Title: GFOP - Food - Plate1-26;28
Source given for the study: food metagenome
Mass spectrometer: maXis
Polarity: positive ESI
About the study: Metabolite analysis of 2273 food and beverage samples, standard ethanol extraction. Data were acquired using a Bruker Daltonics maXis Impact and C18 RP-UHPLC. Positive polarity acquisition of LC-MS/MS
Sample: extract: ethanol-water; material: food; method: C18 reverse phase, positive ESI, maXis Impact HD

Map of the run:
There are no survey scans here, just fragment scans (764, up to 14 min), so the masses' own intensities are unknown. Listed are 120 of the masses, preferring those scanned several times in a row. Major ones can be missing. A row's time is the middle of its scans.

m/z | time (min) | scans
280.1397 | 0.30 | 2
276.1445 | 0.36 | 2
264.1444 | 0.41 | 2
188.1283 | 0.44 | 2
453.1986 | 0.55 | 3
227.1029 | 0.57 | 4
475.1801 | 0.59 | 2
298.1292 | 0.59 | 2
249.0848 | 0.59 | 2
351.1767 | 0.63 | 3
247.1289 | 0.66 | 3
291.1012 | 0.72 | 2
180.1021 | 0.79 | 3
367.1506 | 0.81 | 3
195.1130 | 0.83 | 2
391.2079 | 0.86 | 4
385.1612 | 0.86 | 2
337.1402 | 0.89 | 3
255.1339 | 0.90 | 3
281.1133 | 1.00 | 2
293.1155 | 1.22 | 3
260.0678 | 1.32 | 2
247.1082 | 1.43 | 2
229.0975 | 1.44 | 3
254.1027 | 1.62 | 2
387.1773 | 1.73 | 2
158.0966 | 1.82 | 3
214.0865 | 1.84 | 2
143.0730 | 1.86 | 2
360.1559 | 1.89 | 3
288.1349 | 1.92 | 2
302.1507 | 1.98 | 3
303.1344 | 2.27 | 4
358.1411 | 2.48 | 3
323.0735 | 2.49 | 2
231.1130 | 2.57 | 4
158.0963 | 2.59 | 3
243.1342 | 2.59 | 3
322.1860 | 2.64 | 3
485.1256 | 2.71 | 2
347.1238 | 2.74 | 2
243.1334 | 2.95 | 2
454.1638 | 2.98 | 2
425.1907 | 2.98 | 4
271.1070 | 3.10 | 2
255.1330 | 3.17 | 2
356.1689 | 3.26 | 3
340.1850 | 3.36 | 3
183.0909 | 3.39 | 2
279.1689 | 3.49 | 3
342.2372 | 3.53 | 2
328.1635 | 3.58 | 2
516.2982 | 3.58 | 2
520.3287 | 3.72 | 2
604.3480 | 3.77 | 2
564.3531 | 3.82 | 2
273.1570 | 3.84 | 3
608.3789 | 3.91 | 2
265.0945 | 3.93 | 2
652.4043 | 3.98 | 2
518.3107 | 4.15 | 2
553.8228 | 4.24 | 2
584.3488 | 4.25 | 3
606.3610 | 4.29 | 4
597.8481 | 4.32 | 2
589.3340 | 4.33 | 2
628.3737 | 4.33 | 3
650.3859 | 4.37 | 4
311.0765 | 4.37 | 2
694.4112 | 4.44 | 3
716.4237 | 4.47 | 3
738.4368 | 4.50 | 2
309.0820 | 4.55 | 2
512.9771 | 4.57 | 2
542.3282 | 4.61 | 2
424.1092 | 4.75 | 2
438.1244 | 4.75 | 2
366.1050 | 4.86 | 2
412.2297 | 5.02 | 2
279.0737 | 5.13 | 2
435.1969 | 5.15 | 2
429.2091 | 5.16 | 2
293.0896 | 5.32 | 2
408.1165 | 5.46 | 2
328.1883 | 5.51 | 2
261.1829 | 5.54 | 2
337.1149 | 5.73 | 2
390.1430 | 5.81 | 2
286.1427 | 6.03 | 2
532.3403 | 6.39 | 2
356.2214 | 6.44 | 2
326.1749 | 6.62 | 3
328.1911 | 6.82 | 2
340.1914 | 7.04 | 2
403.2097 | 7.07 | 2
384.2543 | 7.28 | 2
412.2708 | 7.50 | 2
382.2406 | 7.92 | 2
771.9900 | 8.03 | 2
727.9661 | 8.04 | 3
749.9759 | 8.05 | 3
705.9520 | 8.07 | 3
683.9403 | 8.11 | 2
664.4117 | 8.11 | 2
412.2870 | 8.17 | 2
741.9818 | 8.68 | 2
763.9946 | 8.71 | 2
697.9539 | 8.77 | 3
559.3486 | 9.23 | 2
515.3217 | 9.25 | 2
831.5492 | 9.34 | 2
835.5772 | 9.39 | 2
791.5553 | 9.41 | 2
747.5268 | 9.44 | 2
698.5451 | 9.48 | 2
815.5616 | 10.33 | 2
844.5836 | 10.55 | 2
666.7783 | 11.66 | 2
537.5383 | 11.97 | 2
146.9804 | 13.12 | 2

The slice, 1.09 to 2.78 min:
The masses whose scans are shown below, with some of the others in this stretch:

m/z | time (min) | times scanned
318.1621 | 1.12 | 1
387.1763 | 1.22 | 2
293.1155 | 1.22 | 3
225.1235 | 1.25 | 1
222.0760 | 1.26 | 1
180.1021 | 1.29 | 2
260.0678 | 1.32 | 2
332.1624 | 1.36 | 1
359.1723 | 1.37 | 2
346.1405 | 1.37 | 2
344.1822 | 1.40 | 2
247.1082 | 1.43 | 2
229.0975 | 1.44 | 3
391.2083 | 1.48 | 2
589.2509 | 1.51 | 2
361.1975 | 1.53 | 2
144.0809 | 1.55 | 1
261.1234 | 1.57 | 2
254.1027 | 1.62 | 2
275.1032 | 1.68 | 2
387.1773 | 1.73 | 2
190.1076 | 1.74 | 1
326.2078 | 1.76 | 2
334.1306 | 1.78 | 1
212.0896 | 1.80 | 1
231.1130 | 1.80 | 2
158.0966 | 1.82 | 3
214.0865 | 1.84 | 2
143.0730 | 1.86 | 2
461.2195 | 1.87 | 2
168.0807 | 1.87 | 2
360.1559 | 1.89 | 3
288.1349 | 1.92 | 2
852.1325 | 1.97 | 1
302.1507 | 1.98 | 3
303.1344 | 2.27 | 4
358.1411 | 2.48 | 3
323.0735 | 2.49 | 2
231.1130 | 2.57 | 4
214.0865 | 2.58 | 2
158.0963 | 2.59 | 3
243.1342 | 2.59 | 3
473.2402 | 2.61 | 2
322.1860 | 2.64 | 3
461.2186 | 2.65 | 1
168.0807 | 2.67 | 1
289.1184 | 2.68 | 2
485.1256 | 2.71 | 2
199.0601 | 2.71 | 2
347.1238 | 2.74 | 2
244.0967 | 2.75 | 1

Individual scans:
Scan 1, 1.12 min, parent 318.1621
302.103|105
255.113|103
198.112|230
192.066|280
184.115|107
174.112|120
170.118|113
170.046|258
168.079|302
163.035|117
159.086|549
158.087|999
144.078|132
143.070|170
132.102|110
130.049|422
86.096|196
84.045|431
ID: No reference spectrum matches. No formula scored well. By mass alone: 86.096 C5H12N+, 84.045 C4H6NO+. Often a marker: 86.096 (leucine or isoleucine immonium), 84.045 (glutamate or glutamine fragment); isomers are possible.

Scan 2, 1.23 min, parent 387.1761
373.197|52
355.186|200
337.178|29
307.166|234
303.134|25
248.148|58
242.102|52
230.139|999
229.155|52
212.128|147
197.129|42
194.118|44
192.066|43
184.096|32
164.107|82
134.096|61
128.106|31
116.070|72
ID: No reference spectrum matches. Formula candidates: C17H27N2O8+ 0.12. By mass alone: 116.070 C5H10NO2+.

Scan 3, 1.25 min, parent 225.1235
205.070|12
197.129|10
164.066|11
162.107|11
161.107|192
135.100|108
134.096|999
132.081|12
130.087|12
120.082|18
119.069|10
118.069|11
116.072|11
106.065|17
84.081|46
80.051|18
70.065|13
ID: Tentative composition C11H17N2O3+. Confidence 0.63.
Assigned peaks: 84.081 C5H10N+ | 134.096 C9H12N+ | 161.107 C10H13N2+

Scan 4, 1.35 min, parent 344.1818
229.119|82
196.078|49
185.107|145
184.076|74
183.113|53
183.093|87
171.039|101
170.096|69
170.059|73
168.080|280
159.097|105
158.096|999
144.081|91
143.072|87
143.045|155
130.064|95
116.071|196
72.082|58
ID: Tentative composition C15H26N3O6+. Another ion of the same compound would help confirm this. Confidence 0.69.
Assigned peaks: 72.082 C4H10N+ | 116.071 C5H10NO2+ | 130.064 C9H8N+ | 143.045 C5H7N2O3+ | 144.081 C10H10N+ | 158.096 C11H12N+ | 168.080 C12H10N+ | 170.059 C11H8NO+ | 170.096 C12H12N+ | 171.039 C6H7N2O4+ | 183.093 C12H11N2+ | 183.113 C9H15N2O2+ | 184.076 C12H10NO+ | 185.107 C12H13N2+ | 229.119 C10H17N2O4+

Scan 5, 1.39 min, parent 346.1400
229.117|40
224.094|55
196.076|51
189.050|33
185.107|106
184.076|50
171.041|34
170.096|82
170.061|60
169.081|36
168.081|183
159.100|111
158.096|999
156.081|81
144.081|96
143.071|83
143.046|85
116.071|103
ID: C17H20N3O5+; most likely C17H19N3O5 as [M+H]+. No structure assigned. Confidence 0.97. Class: Carboxylic acids and derivatives.
Assigned peaks: 116.071 C5H10NO2+ | 143.046 C5H7N2O3+ | 143.071 C7H11O3+ | 144.081 C10H10N+ | 156.081 C11H10N+ | 158.096 C11H12N+ | 168.081 C12H10N+ | 170.061 C11H8NO+ | 170.096 C12H12N+ | 184.076 C12H10NO+ | 185.107 C12H13N2+ | 196.076 C13H10NO+
Candidates for C17H19N3O5 [M+H]+, with the chance of each: CC1NC(C(=O)NC(CC(=O)O)C(=O)O)Cc2c1[nH]c1ccccc21 (in silico) (0.22) | not listed (0.78)

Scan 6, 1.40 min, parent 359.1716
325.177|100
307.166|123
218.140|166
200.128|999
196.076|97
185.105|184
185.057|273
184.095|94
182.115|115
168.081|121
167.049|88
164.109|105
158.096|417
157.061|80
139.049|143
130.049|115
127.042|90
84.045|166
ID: C18H23N4O4+; most likely C18H22N4O4 as [M+H]+. No structure assigned. This scan alone may not settle the call. Confidence 0.91.
Assigned peaks: 84.045 C4H6NO+ | 130.049 C5H8NO3+ | 139.049 C6H7N2O2+ | 157.061 C6H9N2O3+ | 158.096 C11H12N+ | 167.049 C12H7O+ | 168.081 C12H10N+ | 182.115 C5H16N3O4+ | 185.057 C7H9N2O4+ | 196.076 C13H10NO+ | 200.128 C10H18NO3+
Candidates for C18H22N4O4 [M+H]+, with the chance of each: CC1NC(C(=O)NC(CCC(N)=O)C(=O)O)Cc2c1[nH]c1ccccc21 (in silico) (0.17) | not listed (0.83)

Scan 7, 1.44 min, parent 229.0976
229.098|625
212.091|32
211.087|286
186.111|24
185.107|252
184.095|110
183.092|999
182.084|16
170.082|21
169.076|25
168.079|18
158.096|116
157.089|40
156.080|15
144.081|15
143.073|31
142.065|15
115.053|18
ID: C13H13N2O2+; most likely C13H12N2O2 as [M+H]+. No structure assigned. Confidence 0.97.
Assigned peaks: 158.096 C11H12N+ | 183.092 C12H11N2+ | 185.107 C12H13N2+ | 211.087 C13H11N2O+ | 229.098 C13H13N2O2+ (precursor)

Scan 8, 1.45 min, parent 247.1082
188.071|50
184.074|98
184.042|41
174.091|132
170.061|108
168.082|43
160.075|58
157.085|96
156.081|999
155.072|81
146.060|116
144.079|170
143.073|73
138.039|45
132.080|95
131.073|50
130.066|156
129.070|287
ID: C13H15N2O3+; most likely C13H14N2O3 as [M+H]+. No structure assigned. Confidence 0.97.
Assigned peaks: 129.070 C10H9+ | 130.066 C9H8N+ | 132.080 C9H10N+ | 144.079 C10H10N+ | 146.060 C9H8NO+ | 156.081 C11H10N+ | 160.075 C10H10NO+ | 168.082 C12H10N+ | 170.061 C11H8NO+ | 174.091 C11H12NO+ | 188.071 C11H10NO2+
Candidates for C13H14N2O3 [M+H]+, with the chance of each: O=C(O)C1Cc2c([nH]c3ccccc23)C(CO)N1 (0.38) | 3-(2-acetyl-1H-indol-3-yl)-2-aminopropanoic acid, CC(=O)c1[nH]c2ccccc2c1CC(N)C(=O)O (0.04) | 3-(3-acetylindol-3-yl)-2-aminopropanoic acid, CC(=O)C1(CC(N)C(=O)O)C=Nc2ccccc21 (0.03) | not listed (0.55)

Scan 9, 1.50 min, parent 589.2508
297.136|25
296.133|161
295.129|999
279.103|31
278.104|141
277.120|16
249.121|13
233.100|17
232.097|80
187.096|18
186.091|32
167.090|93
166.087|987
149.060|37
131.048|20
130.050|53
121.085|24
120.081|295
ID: Composition C28H37N4O10+; not identified further. Confidence 1.00.
Assigned peaks: 120.081 C8H10N+ | 130.050 C5H8NO3+ | 166.087 C9H12NO2+ | 232.097 C13H14NO3+ | 278.104 C14H16NO5+ | 295.129 C14H19N2O5+

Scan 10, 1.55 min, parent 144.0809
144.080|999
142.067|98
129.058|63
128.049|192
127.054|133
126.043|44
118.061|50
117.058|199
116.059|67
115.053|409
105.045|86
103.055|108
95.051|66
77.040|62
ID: Composition C10H10N+; not identified further. Confidence 1.00.
Assigned peaks: 77.040 C6H5+ | 103.055 C8H7+ | 115.053 C9H7+ | 127.054 C10H7+ | 128.049 C9H6N+ | 144.080 C10H10N+ (precursor)

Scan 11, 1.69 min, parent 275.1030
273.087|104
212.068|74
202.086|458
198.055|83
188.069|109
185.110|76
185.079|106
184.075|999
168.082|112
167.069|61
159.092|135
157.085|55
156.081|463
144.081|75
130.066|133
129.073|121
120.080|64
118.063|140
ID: Formula C14H14N2O4 ([M+H]+), rings plus double bonds: 9. No structure assigned.
Assigned peaks: 120.080 C8H10N+ | 130.066 C9H8N+ | 144.081 C10H10N+ | 156.081 C11H10N+ | 159.092 C10H11N2+ | 167.069 C9H11O3+ | 168.082 C12H10N+ | 184.075 C12H10NO+ | 188.069 C11H10NO2+ | 198.055 C12H8NO2+ | 202.086 C12H12NO2+

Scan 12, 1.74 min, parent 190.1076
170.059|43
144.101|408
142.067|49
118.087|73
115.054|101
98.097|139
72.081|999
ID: Composition C8H16NO4+; not identified further. Confidence 1.00. Class: Carboxylic acids and derivatives.
Assigned peaks: 72.081 C4H10N+ | 98.097 C6H12N+ | 118.087 C5H12NO2+ | 144.101 C7H14NO2+

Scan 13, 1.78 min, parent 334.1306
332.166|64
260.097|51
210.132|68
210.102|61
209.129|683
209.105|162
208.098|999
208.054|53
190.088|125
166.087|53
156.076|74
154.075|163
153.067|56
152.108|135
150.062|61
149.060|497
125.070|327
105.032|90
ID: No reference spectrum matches. Formula candidates: C17H21ClN3O2+ 0.35.

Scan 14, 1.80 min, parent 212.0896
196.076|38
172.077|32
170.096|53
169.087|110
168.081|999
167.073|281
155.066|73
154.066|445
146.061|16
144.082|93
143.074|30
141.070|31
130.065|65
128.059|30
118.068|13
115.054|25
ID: Composition C8H15NNaO4+; not identified further. Another ion of the same compound would help confirm this. Much of the strong signal is not assigned to this ion.

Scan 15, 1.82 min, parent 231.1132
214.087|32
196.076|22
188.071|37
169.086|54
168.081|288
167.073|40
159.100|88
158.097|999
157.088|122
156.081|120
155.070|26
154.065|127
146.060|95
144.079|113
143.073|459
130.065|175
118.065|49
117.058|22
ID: Tetrahydroharman-3-carboxylic acid, C13H14N2O2, [M+H]+, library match (level 2). SMILES CC1NC(C(=O)O)Cc2c1[nH]c1ccccc21.
Assigned peaks: 118.065 C8H8N+ | 130.065 C9H8N+ indolylmethyl (quinolinium) | 144.079 C10H10N+ | 146.060 C9H8NO+ | 154.065 C11H8N+ | 156.081 C11H10N+ | 158.097 C11H12N+ | 168.081 C12H10N+ | 188.071 C11H10NO2+ | 196.076 C13H10NO+ | 214.087 C13H12NO2+

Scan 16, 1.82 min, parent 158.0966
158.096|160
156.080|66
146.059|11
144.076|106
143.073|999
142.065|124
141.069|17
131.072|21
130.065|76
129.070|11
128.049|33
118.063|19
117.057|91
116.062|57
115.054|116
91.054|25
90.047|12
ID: Composition C11H12N+; not identified further. May be an in-source fragment. Confidence 1.00.
Assigned peaks: 115.054 C9H7+ | 130.065 C9H8N+ | 142.065 C10H8N+ | 158.096 C11H12N+ (precursor)

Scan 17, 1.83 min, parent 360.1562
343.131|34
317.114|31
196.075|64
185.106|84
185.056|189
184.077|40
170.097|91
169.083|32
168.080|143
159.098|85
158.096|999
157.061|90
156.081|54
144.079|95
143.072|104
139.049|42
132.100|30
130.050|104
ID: C18H22N3O5+; most likely C18H21N3O5 as [M+H]+. No structure assigned. Confidence 0.96. Class: Carboxylic acids and derivatives.
Assigned peaks: 130.050 C5H8NO3+ | 139.049 C6H7N2O2+ | 143.072 C7H11O3+ | 144.079 C10H10N+ | 156.081 C11H10N+ | 157.061 C6H9N2O3+ | 158.096 C11H12N+ | 168.080 C12H10N+ | 170.097 C12H12N+ | 185.056 C7H9N2O4+ | 185.106 C12H13N2+ | 196.075 C13H10NO+
Candidates for C18H21N3O5 [M+H]+, with the chance of each: CC1NC(C(=O)NC(CCC(=O)O)C(=O)O)Cc2c1[nH]c1ccccc21 (in silico) (0.10) | not listed (0.90)

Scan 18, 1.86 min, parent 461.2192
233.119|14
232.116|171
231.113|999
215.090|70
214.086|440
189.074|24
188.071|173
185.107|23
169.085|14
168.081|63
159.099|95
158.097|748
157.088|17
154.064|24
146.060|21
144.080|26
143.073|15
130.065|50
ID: Appears at about the same time as scan 15, and the two masses fit one molecule, C13H14N2O2, as [M+H]+ there and [2M+H]+ here. That would make the ion C26H29N4O4+.
Assigned peaks: 130.065 C9H8N+ | 158.097 C11H12N+ | 168.081 C12H10N+ | 188.071 C11H10NO2+ | 214.086 C13H12NO2+ | 231.113 C13H15N2O2+

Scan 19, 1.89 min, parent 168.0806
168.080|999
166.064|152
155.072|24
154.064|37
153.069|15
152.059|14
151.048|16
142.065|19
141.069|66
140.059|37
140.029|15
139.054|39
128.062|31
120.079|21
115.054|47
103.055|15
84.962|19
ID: Composition C12H10N+; not identified further.

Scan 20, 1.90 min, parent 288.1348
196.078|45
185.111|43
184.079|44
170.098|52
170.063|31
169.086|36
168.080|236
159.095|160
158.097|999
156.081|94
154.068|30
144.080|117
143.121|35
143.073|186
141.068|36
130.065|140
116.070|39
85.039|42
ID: Composition C15H18N3O3+; not identified further. Confidence 1.00.
Assigned peaks: 85.039 C3H5N2O+ | 130.065 C9H8N+ | 144.080 C10H10N+ | 156.081 C11H10N+ | 158.097 C11H12N+ | 168.080 C12H10N+ | 170.098 C12H12N+

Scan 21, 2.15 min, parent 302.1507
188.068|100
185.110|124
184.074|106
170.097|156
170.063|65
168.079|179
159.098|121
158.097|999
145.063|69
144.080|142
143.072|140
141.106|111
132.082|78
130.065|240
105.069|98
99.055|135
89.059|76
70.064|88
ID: C16H20N3O3+; most likely C16H19N3O3 as [M+H]+. No structure assigned. Confidence 0.97.
Assigned peaks: 70.064 C4H8N+ | 99.055 C4H7N2O+ | 105.069 C8H9+ | 130.065 C9H8N+ | 132.082 C9H10N+ | 144.080 C10H10N+ | 158.097 C11H12N+ | 170.097 C12H12N+
Candidates for C16H19N3O3 [M+H]+, with the chance of each: CC(NC(=O)C1Cc2c([nH]c3ccccc23)C(C)N1)C(=O)O (in silico) (0.19) | not listed (0.81)

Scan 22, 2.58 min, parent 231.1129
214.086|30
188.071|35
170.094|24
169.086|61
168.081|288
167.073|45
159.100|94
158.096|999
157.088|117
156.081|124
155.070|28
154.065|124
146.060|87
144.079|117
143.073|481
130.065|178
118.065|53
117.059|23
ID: Tetrahydroharman-3-carboxylic acid, C13H14N2O2, [M+H]+, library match (level 2). SMILES CC1NC(C(=O)O)Cc2c1[nH]c1ccccc21 Stereochemistry is not determined.
Assigned peaks: 118.065 C8H8N+ | 130.065 C9H8N+ indolylmethyl (quinolinium) | 144.079 C10H10N+ | 146.060 C9H8NO+ | 154.065 C11H8N+ | 156.081 C11H10N+ | 158.096 C11H12N+ | 168.081 C12H10N+ | 188.071 C11H10NO2+ | 214.086 C13H12NO2+

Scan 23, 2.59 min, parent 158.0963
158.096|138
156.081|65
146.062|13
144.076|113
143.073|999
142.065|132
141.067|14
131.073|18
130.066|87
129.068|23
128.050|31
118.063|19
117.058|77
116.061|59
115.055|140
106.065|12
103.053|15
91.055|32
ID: Composition C11H12N+; not identified further. May be an in-source fragment. Confidence 1.00.
Assigned peaks: 115.055 C9H7+ | 130.066 C9H8N+ | 142.065 C10H8N+ | 158.096 C11H12N+ (precursor)

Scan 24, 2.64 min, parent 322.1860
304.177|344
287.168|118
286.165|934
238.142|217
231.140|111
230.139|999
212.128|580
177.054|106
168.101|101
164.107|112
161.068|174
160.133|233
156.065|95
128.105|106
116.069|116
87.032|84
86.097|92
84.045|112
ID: C14H28NO7+; most likely C14H27NO7 as [M+H]+. No structure assigned. Confidence 0.97.
Assigned peaks: 84.045 C4H6NO+ | 86.097 C5H12N+ | 116.069 C5H10NO2+ | 156.065 C7H10NO3+ | 160.133 C8H18NO2+ | 164.107 C10H14NO+ | 168.101 C9H14NO2+ | 177.054 C10H9O3+ | 212.128 C11H18NO3+ | 230.139 C11H20NO4+ | 238.142 C13H20NO3+ | 286.165 C14H24NO5+ | 304.177 C14H26NO6+
Candidates for C14H27NO7 [M+H]+, with the chance of each: CCOC(=O)C(CC(C)C)NCC(=O)C(O)C(O)C(O)CO (in silico) (0.10) | not listed (0.90)

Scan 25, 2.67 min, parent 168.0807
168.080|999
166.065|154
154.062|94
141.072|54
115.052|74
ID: Tentative composition C12H10N+. May be an in-source fragment.

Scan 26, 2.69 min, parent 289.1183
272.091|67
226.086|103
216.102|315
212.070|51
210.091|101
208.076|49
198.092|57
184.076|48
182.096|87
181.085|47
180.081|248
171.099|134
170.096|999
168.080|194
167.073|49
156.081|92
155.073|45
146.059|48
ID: C15H17N2O4+; most likely C15H16N2O4 as [M+H]+. No structure assigned. Confidence 0.99.
Assigned peaks: 146.059 C9H8NO+ | 156.081 C11H10N+ | 168.080 C12H10N+ | 170.096 C12H12N+ | 180.081 C13H10N+ | 182.096 C13H12N+ | 184.076 C12H10NO+ | 198.092 C13H12NO+ | 208.076 C14H10NO+ | 210.091 C14H12NO+ | 212.070 C13H10NO2+ | 216.102 C13H14NO2+ | 226.086 C14H12NO2+ | 272.091 C15H14NO4+
Candidates for C15H16N2O4 [M+H]+, with the chance of each: O=C(O)CCC1NC(C(=O)O)Cc2c1[nH]c1ccccc21 (0.49) | O=C(O)CCC1(C(=O)O)NCCc2c1[nH]c1ccccc21 (0.09) | not listed (0.42)

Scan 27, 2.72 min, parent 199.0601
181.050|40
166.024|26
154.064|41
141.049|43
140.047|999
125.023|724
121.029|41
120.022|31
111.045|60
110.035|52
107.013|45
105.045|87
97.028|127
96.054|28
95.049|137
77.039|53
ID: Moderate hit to Syringic acid, COc1cc(C(=O)O)cc(OC)c1O; C9H10O5 as [M+H]+. The formula is firmer than the structure.
Assigned peaks: 77.039 C6H5+ | 95.049 C6H7O+ | 97.028 C5H5O2+ | 111.045 C6H7O2+ | 121.029 C7H5O2+ | 125.023 C6H5O3+ | 181.050 C9H9O4+

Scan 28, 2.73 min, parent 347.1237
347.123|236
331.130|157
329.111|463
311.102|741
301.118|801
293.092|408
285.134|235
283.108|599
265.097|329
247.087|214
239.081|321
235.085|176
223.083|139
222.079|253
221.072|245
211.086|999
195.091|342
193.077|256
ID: C17H19N2O6+; most likely C17H18N2O6 as [M+H]+. No structure assigned. Confidence 0.99.
Assigned peaks: 193.077 C13H9N2+ | 195.091 C13H11N2+ | 211.086 C13H11N2O+ | 221.072 C14H9N2O+ | 235.085 C15H11N2O+ | 239.081 C14H11N2O2+ | 247.087 C16H11N2O+ | 265.097 C16H13N2O2+ | 283.108 C16H15N2O3+ | 293.092 C17H13N2O3+ | 301.118 C16H17N2O4+ | 311.102 C17H15N2O4+ | 329.111 C17H17N2O5+ | 347.123 C17H19N2O6+ (precursor)
Candidates for C17H18N2O6 [M+H]+, with the chance of each: O=C(O)c1cc2c([nH]c3ccccc32)c(C(O)CC(O)C(O)CO)n1 (in silico) (0.14) | not listed (0.86)

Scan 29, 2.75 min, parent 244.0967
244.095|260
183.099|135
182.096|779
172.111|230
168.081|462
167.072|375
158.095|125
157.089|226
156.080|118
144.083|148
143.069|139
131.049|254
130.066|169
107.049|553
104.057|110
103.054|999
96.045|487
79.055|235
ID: C14H14NO3+; most likely C14H13NO3 as [M+H]+. No structure assigned. Confidence 0.75.
Assigned peaks: 79.055 C6H7+ | 96.045 C5H6NO+ | 103.054 C8H7+ | 107.049 C7H7O+ | 130.066 C9H8N+ | 131.049 C9H7O+ | 156.080 C11H10N+ | 158.095 C11H12N+ | 168.081 C12H10N+ | 172.111 C12H14N+ | 182.096 C13H12N+ | 244.095 C14H14NO3+ (precursor)
Candidates, with the chance of each: 3-phenyl-2-pyridin-2-yloxypropanoic acid, O=C(O)C(Cc1ccccc1)Oc1ccccn1 as [M+H]+ (0.15) | 2-(2-formylpyrrol-1-yl)-3-phenylpropanoic acid, O=Cc1cccn1C(Cc1ccccc1)C(=O)O as [M+H]+ (0.06) | 2-(3-hydroxypyridin-1-ium-1-yl)-3-phenylpropanoate, O=C(O)C(Cc1ccccc1)[n+]1cccc(O)c1 as [M]+ (0.04) | 3-(4-oxo-1-pyridinyl)-2-phenylpropanoic acid, O=C(O)C(Cn1ccc(=O)cc1)c1ccccc1 as [M+H]+ (0.04) | not listed (0.71)

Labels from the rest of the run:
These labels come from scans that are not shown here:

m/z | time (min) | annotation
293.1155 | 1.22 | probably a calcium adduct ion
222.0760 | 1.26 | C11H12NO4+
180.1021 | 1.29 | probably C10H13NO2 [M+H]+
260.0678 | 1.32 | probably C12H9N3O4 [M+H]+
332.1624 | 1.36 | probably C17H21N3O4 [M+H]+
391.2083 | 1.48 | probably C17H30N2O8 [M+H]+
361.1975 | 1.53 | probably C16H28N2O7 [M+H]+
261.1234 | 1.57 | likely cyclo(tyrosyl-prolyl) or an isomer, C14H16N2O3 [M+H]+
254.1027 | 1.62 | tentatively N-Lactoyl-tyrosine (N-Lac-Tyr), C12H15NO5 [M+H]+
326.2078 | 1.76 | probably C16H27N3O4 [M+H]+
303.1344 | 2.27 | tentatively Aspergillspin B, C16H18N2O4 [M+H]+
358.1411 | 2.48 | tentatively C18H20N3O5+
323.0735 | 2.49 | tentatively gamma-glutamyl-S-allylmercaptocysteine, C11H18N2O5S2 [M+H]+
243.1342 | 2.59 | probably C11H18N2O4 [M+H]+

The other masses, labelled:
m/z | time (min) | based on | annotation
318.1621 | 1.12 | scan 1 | unknown
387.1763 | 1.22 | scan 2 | unknown
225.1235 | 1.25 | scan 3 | tentatively C11H17N2O3+
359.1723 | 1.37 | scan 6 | probably C18H22N4O4 [M+H]+
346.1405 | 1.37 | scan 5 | probably C17H19N3O5 [M+H]+
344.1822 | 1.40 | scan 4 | tentatively C15H26N3O6+
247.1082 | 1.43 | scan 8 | probably C13H14N2O3 [M+H]+
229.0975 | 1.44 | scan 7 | probably C13H12N2O2 [M+H]+
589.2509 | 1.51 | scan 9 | C28H37N4O10+
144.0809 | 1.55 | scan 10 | C10H10N+
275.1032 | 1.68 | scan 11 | probably C14H14N2O4 [M+H]+
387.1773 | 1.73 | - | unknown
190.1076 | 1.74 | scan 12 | C8H16NO4+
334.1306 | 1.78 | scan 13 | unknown
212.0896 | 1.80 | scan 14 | probably C8H15NNaO4+ (the spectrum may be mixed)
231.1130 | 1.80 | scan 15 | putatively Tetrahydroharman-3-carboxylic acid, C13H14N2O2 [M+H]+
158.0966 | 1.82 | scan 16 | C11H12N+
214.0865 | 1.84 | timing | probably [M+H-NH3]+ of the molecule that gives 231.1130 (putatively Tetrahydroharman-3-carboxylic acid)
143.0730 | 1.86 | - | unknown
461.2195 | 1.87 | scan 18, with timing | probably [2M+H]+ of the molecule that gives 231.1130 (putatively Tetrahydroharman-3-carboxylic acid)
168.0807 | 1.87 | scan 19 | probably C12H10N+
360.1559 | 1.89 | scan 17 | probably C18H21N3O5 [M+H]+
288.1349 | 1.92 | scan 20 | C15H18N3O3+
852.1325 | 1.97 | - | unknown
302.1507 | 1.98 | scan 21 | probably C16H19N3O3 [M+H]+
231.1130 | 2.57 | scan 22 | putatively Tetrahydroharman-3-carboxylic acid, C13H14N2O2 [M+H]+
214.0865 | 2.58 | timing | probably [M+H-NH3]+ of the molecule that gives 231.1130 (putatively Tetrahydroharman-3-carboxylic acid)
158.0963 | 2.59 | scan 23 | C11H12N+
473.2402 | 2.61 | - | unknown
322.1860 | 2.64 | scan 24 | probably C14H27NO7 [M+H]+
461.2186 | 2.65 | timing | probably [2M+H]+ of the molecule that gives 231.1130 (putatively Tetrahydroharman-3-carboxylic acid)
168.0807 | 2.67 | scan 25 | tentatively C12H10N+
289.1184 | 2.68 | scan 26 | probably C15H16N2O4 [M+H]+
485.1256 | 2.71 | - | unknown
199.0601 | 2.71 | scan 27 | tentatively Syringic acid or an isomer, C9H10O5 [M+H]+
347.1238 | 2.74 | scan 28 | probably C17H18N2O6 [M+H]+
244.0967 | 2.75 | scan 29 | probably C14H13NO3 [M+H]+

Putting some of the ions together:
- At 1.80 min, 3 masses probably come from one molecule, putatively Tetrahydroharman-3-carboxylic acid (C13H14N2O2): 231.1130 [M+H]+, 461.2195 [2M+H]+ and 214.0865 [M+H-NH3]+.
- At 2.57 min, 3 masses probably come from one molecule, putatively Tetrahydroharman-3-carboxylic acid (C13H14N2O2): 231.1130 [M+H]+, 461.2186 [2M+H]+ and 214.0865 [M+H-NH3]+.